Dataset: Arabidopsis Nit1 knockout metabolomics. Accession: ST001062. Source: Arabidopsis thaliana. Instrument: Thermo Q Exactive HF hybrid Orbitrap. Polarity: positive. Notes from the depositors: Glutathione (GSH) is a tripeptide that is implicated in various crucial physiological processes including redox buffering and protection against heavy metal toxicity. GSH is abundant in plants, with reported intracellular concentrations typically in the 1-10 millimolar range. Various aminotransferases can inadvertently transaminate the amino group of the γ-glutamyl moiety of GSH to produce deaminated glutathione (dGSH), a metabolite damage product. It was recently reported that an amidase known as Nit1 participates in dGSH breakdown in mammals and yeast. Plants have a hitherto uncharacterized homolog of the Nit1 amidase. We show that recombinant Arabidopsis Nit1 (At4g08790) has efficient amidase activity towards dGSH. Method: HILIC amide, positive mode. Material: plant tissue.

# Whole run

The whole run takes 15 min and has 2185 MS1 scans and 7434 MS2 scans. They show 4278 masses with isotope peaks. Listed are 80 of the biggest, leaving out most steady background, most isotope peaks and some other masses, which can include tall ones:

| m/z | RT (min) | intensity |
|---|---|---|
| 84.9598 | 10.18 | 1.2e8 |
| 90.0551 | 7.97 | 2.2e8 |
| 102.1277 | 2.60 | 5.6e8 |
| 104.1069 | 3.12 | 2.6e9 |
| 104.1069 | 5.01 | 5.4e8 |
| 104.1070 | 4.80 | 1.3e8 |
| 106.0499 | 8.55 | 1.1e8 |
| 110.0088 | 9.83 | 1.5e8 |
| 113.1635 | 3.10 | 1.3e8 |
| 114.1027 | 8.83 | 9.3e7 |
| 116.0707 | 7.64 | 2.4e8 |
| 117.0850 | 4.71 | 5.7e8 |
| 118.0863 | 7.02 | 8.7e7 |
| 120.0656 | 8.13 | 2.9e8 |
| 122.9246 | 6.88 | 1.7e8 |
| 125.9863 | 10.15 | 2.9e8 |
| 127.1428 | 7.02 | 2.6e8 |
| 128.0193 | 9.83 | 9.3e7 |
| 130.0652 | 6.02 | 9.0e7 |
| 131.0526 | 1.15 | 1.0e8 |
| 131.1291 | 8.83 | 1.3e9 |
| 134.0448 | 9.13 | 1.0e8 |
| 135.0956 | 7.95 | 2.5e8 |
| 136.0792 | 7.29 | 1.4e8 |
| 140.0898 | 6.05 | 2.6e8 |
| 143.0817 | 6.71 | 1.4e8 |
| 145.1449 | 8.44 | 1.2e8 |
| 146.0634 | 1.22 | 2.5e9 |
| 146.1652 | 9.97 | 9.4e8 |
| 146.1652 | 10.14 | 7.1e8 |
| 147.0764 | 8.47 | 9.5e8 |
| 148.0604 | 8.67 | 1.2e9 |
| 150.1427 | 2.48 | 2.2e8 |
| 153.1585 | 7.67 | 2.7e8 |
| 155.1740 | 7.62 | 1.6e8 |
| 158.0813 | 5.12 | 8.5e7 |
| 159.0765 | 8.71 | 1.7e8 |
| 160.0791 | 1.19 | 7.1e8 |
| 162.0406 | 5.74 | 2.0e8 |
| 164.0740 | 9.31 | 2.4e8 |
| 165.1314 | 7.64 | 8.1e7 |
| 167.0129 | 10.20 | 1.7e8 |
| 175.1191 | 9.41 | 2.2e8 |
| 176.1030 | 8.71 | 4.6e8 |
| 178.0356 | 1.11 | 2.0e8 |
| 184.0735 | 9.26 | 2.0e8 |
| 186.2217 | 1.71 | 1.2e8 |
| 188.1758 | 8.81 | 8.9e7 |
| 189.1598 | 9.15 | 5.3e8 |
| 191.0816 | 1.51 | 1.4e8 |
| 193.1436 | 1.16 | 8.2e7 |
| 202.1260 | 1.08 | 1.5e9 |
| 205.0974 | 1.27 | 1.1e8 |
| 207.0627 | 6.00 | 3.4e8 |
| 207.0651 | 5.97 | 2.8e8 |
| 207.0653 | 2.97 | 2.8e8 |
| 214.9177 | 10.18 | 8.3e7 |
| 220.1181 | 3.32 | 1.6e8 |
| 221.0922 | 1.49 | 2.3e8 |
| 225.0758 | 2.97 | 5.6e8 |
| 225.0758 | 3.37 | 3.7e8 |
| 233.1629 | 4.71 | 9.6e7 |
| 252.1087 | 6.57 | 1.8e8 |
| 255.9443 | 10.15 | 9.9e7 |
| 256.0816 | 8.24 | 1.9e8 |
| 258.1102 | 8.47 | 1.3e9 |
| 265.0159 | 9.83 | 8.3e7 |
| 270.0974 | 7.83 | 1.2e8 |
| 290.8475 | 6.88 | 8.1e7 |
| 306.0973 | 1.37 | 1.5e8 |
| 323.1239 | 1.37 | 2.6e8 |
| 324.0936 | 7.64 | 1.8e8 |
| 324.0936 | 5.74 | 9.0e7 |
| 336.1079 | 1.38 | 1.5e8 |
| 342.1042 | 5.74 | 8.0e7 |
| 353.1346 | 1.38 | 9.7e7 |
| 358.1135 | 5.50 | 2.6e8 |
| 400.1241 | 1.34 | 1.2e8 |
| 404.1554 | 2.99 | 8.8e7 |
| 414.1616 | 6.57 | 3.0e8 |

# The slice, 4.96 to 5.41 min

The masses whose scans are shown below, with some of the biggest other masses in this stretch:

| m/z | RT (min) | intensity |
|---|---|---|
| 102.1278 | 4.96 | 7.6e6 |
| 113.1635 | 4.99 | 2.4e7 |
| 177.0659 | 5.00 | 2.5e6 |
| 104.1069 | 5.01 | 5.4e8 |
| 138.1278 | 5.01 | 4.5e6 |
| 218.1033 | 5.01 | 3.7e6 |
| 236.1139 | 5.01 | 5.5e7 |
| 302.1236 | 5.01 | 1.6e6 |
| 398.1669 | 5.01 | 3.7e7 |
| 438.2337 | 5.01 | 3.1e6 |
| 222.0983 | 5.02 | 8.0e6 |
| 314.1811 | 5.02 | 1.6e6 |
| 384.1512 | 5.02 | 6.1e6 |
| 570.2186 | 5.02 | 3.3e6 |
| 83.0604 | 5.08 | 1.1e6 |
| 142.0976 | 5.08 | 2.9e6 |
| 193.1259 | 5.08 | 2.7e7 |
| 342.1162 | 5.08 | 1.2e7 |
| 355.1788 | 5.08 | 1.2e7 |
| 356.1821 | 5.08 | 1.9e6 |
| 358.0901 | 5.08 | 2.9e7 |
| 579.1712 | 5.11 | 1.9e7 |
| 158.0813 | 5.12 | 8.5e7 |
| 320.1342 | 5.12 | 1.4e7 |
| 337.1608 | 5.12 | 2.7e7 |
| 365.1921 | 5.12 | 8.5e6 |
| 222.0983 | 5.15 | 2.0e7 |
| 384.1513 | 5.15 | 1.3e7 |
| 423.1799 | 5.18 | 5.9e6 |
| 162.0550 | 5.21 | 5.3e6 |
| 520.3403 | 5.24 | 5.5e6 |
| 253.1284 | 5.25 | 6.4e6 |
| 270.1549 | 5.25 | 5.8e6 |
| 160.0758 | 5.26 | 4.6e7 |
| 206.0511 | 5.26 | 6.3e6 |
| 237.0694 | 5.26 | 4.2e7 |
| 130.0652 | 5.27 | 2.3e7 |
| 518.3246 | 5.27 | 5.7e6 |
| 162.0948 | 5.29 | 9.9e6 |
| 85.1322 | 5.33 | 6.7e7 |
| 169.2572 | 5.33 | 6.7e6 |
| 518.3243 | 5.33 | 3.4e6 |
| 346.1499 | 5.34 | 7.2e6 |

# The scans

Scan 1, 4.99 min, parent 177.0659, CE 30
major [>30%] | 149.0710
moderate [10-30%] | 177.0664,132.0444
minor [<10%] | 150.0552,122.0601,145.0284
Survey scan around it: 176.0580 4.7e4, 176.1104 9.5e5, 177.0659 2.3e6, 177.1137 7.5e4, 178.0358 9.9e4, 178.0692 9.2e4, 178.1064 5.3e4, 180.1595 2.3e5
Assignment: Likely formula C9H8N2O2 ([M+H]+, ion C9H9N2O2+). (p = 0.93). Likely class: Indoles and derivatives.
Peaks: 177.0664 C9H9N2O2+ (precursor); 150.0552 C8H8NO2+ loss of HCN; 149.0710 C8H9N2O+ loss of CO; 132.0444 C8H6NO+ loss of CH3NO; 122.0601 C7H8NO+ loss of C2HNO
Chance of each structure for C9H8N2O2 [M+H]+: N-(5-hydroxy-1H-indol-3-yl)formamide, O=CNc1c[nH]c2ccc(O)cc12 48%; N-(4-hydroxy-1H-indol-3-yl)formamide, O=CNc1c[nH]c2cccc(O)c12 4%; something else 48%

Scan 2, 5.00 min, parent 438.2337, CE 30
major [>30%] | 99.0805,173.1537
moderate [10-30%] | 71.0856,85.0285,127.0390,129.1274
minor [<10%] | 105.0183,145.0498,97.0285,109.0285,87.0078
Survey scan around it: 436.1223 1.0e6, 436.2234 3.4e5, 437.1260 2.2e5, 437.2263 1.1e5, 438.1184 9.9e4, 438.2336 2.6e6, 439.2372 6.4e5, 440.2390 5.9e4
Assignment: Likely formula C19H32O10 ([M+NH4]+, ion C19H36NO10+). (p = 0.98).
Peaks: 173.1537 C10H21O2+; 145.0498 C6H9O4+; 129.1274 C8H17O+; 127.0390 C6H7O3+; 105.0183 C3H5O4+; 99.0805 C6H11O+; 97.0285 C5H5O2+; 85.0285 C4H5O2+; 71.0856 C5H11+

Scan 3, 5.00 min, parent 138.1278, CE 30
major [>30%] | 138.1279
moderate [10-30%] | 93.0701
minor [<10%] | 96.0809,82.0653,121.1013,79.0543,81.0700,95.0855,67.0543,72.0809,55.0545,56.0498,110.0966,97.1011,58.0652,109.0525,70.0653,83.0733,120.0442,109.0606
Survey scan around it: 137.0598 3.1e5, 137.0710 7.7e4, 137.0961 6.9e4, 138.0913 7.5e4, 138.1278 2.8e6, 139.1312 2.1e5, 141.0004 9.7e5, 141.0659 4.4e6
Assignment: Composition C9H16N+; not identified further. (p = 0.98).
Peaks: 138.1279 C9H16N+ (precursor); 121.1013 C9H13+ loss of NH3; 110.0966 C7H12N+ loss of C2H4; 97.1011 C7H13+ loss of C2H3N; 96.0809 C6H10N+ loss of C3H6; 95.0855 C7H11+ loss of C2H5N; 93.0701 C7H9+ loss of C2H7N; 82.0653 C5H8N+ loss of C4H8; 81.0700 C6H9+ loss of C3H7N; 79.0543 C6H7+ loss of C3H9N; 72.0809 C4H10N+ loss of C5H6; 70.0653 C4H8N+ loss of C5H8; 67.0543 C5H7+ loss of C4H9N; 58.0652 C3H8N+ loss of C6H8; 56.0498 C3H6N+ loss of C6H10; 55.0545 C4H7+ loss of C5H9N

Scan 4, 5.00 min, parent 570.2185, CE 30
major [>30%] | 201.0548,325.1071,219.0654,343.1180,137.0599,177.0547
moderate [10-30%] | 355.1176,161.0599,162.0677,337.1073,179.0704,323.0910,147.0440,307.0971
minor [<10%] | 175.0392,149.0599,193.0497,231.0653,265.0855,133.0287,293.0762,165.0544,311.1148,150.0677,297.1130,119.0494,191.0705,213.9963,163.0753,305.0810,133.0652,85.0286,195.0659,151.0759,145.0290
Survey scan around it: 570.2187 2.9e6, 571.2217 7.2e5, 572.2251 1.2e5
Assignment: Likely formula C26H32O13 ([M+NH4]+, ion C26H36NO13+). (p = 0.99).
Peaks: 343.1180 C19H19O6+; 307.0971 C19H15O4+; 305.0810 C19H13O4+; 297.1130 C18H17O4+; 265.0855 C17H13O3+; 231.0653 C13H11O4+; 219.0654 C12H11O4+; 201.0548 C12H9O3+; 193.0497 C10H9O4+; 191.0705 C11H11O3+; 179.0704 C10H11O3+; 177.0547 C10H9O3+; 175.0392 C10H7O3+; 165.0544 C9H9O3+; 163.0753 C10H11O2+; 162.0677 C10H10O2+•; 161.0599 C10H9O2+; 149.0599 C9H9O2+; 147.0440 C9H7O2+; 137.0599 C8H9O2+; 133.0287 C8H5O2+; 119.0494 C8H7O+
Chance of each structure for C26H32O13 [M+NH4]+: COc1cc(C=CC(=O)O)ccc1OC(CO)C(O)c1ccc(OC2OC(CO)C(O)C(O)C2O)c(OC)c1 8%; COc1cc(C(OC2OC(CO)C(O)C(O)C2O)C(CO)Oc2ccc(C=CC(=O)O)cc2OC)ccc1O (in silico) 5%; something else 87%

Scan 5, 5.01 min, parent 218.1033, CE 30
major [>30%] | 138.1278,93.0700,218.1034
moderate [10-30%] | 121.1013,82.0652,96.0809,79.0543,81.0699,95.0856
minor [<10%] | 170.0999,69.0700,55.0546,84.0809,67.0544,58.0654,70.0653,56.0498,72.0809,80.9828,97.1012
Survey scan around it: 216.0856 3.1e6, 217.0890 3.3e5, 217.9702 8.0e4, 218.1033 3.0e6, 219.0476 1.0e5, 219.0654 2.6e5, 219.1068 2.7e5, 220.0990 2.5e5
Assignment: Likely formula C10H19NS2 ([M+H]+, ion C10H20NS2+). (p = 0.86).
Peaks: 218.1034 C10H20NS2+ (precursor); 170.0999 C9H16NS+ loss of CH4S; 138.1278 C9H16N+ loss of CH4S2; 121.1013 C9H13+; 96.0809 C6H10N+; 95.0856 C7H11+; 93.0700 C7H9+; 84.0809 C5H10N+; 82.0652 C5H8N+; 81.0699 C6H9+; 79.0543 C6H7+; 70.0653 C4H8N+; 69.0700 C5H9+; 67.0544 C5H7+; 58.0654 C3H8N+; 55.0546 C4H7+

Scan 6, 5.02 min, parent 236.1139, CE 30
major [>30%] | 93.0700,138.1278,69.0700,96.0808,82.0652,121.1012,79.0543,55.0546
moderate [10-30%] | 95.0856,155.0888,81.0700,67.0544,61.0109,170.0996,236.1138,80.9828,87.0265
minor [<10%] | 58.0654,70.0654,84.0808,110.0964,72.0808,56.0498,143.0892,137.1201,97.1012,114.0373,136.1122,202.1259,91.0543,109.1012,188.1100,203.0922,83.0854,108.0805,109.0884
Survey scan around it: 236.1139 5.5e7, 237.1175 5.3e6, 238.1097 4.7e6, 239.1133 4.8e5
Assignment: Best ion formula, uncertain: C10H22NOS2+. (p = 0.58).
Peaks: 236.1138 C10H22NOS2+ (precursor); 202.1259 C10H20NOS+ loss of H2S; 188.1100 C9H18NOS+ loss of CH4S; 170.0996 C9H16NS+; 155.0888 C9H15S+; 143.0892 C8H15S+ loss of C2H7NOS; 138.1278 C9H16N+; 136.1122 C9H14N+; 121.1012 C9H13+; 114.0373 C5H8NS+; 110.0964 C7H12N+; 109.1012 C8H13+; 97.1012 C7H13+; 96.0808 C6H10N+; 95.0856 C7H11+; 93.0700 C7H9+; 91.0543 C7H7+; 87.0265 C4H7S+; 84.0808 C5H10N+; 82.0652 C5H8N+; 81.0700 C6H9+; 80.9828 CH5S2+; 79.0543 C6H7+; 72.0808 C4H10N+; 70.0654 C4H8N+; 69.0700 C5H9+; 67.0544 C5H7+; 61.0109 C2H5S+; 58.0654 C3H8N+; 56.0498 C3H6N+; 55.0546 C4H7+

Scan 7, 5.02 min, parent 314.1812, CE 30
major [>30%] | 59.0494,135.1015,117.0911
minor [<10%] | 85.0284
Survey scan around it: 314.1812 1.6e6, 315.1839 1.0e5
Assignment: Likely formula C12H24O8 ([M+NH4]+, ion C12H28NO8+). (p = 0.99).
Peaks: 135.1015 C6H15O3+; 117.0911 C6H13O2+; 85.0284 C4H5O2+; 59.0494 C3H7O+

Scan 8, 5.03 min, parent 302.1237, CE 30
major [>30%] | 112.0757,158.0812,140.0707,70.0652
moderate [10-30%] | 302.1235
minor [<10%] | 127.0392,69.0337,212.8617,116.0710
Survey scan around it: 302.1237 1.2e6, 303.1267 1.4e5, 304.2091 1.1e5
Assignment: Composition C13H20NO7+; not identified further. (p = 1.00).
Peaks: 302.1235 C13H20NO7+ (precursor); 158.0812 C7H12NO3+; 140.0707 C7H10NO2+; 127.0392 C6H7O3+; 112.0757 C6H10NO+; 70.0652 C4H8N+; 69.0337 C4H5O+

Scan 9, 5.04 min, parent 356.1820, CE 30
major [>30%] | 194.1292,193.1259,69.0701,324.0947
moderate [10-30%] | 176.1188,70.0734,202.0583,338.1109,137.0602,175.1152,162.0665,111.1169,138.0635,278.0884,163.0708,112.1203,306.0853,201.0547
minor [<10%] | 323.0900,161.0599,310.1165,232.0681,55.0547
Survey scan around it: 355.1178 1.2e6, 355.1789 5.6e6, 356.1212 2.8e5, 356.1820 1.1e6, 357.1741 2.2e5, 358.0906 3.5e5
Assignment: Best ion formula, uncertain: C15H31O7S+. The selected precursor is its M+1 isotope peak.

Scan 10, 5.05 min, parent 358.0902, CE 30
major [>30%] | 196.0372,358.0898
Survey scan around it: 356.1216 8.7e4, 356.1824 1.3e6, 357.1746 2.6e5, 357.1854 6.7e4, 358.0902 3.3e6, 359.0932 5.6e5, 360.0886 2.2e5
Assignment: Likely formula C13H21NO8 ([M+K]+, ion C13H21KNO8+). (p = 0.93). Likely class: Carboxylic acids and derivatives. Another ion of the same compound would help confirm this.
Peaks: 358.0898 C13H21KNO8+ (precursor); 196.0372 C7H11KNO3+

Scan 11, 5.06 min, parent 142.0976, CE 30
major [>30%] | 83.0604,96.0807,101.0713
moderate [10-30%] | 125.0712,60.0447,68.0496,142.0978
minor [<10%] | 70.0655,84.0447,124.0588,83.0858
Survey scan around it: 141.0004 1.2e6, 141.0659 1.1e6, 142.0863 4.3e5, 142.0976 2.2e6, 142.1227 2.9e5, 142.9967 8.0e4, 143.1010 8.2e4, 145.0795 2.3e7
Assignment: Composition C6H12N3O+; not identified further. (p = 0.98).
Peaks: 142.0978 C6H12N3O+ (precursor); 125.0712 C6H9N2O+ loss of NH3; 101.0713 C4H9N2O+ loss of C2H3N; 84.0447 C4H6NO+ loss of C2H6N2; 83.0604 C4H7N2+ loss of C2H5NO; 70.0655 C4H8N+ loss of C2H4N2O; 68.0496 C4H6N+ loss of C2H6N2O; 60.0447 C2H6NO+ loss of C4H6N2

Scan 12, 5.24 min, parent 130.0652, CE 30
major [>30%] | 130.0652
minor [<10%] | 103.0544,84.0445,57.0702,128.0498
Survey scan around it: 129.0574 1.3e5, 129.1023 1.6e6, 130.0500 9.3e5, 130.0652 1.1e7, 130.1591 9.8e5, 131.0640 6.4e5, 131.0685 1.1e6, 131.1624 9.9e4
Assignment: Best ion formula, uncertain: C9H8N+. Possibly formed in the source.

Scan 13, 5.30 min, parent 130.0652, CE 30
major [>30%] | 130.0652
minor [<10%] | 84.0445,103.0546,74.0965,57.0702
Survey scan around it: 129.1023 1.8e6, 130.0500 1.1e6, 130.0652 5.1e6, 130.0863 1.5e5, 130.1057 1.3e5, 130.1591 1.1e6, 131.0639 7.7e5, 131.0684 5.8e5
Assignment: Best ion formula, uncertain: C9H8N+. Possibly formed in the source.

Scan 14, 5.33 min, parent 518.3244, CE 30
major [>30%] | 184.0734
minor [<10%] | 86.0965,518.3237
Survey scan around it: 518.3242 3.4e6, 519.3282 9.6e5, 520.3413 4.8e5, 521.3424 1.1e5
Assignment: Likely formula C26H48NO7P ([M+H]+, ion C26H49NO7P+). (p = 0.77).
Peaks: 518.3237 C26H49NO7P+ (precursor); 184.0734 C5H15NO4P+; 86.0965 C5H12N+

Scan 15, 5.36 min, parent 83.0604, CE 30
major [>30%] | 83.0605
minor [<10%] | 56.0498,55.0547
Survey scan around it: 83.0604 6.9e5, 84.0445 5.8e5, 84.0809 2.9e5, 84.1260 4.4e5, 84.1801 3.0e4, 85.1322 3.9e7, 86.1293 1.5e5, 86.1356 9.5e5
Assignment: Composition C4H7N2+; not identified further. Possibly formed in the source. (p = 0.97).
Peaks: 83.0605 C4H7N2+ (precursor); 56.0498 C3H6N+ loss of HCN

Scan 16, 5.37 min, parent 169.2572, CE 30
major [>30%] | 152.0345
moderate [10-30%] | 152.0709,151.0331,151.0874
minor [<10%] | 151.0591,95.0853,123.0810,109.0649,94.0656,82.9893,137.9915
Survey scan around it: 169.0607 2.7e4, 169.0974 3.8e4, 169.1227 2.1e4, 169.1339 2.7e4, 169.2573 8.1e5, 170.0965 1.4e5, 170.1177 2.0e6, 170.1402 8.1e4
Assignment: Unassigned.

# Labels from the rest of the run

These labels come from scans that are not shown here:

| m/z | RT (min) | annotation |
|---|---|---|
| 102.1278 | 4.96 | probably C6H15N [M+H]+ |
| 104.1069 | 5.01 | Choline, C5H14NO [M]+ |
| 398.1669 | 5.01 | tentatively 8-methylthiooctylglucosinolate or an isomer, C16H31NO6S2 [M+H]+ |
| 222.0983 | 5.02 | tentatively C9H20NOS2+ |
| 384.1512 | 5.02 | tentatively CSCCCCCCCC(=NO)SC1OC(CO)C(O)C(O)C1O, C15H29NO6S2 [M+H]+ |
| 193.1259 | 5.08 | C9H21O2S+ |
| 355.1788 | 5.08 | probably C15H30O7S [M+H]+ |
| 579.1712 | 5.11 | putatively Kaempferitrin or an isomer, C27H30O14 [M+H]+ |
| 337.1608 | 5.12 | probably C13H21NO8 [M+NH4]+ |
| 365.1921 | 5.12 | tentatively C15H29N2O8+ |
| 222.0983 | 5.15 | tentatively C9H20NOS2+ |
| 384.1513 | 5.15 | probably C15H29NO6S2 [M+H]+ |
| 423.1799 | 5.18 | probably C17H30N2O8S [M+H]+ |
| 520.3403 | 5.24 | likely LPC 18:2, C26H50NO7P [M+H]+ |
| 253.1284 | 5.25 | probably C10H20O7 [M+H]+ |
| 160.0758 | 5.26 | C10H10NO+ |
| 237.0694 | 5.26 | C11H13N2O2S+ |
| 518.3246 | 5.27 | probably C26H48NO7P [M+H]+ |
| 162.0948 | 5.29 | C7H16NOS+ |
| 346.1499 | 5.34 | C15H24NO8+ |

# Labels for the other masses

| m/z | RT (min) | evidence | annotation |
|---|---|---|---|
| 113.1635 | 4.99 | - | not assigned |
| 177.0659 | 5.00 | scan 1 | probably C9H8N2O2 [M+H]+ |
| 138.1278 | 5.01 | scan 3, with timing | C9H16N+, probably an in-source fragment of the molecule that gives 236.1139 (tentatively C10H22NOS2+) |
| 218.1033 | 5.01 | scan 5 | probably C10H19NS2 [M+H]+ |
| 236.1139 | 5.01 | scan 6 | tentatively C10H22NOS2+ |
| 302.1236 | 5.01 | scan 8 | C13H20NO7+ |
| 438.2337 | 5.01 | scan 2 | probably C19H32O10 [M+NH4]+ |
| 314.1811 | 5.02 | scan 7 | probably C12H24O8 [M+NH4]+ |
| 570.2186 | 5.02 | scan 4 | probably C26H32O13 [M+NH4]+ |
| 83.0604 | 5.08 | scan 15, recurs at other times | probably C4H7N2+ (perhaps background, or a peak's tail) |
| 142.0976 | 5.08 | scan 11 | C6H12N3O+ |
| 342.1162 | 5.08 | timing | probably [M+Na]+ of the molecule that gives 358.0901 (C13H21NO8) |
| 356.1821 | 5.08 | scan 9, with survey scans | probably an isotope peak of 355.1788 |
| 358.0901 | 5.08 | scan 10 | probably C13H21NO8 [M+K]+ |
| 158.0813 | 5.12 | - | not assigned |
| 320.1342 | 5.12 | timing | probably [M+H]+ of the molecule that gives 337.1608 (C13H21NO8) |
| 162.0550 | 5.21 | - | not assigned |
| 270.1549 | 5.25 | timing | probably [M+NH4]+ of the molecule that gives 253.1284 (C10H20O7) |
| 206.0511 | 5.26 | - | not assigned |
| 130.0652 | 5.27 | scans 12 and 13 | tentatively C9H8N+ |
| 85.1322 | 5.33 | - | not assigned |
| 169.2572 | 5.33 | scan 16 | not assigned |
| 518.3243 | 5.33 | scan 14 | probably C26H48NO7P [M+H]+ |

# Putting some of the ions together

- At 5.08 min, 2 masses probably come from one molecule, C13H21NO8: 358.0901 [M+K]+ and 342.1162 [M+Na]+.
- At 5.12 min, 2 masses probably come from one molecule, C13H21NO8: 337.1608 [M+NH4]+ and 320.1342 [M+H]+.
- At 5.25 min, 2 masses probably come from one molecule, C10H20O7: 253.1284 [M+H]+ and 270.1549 [M+NH4]+.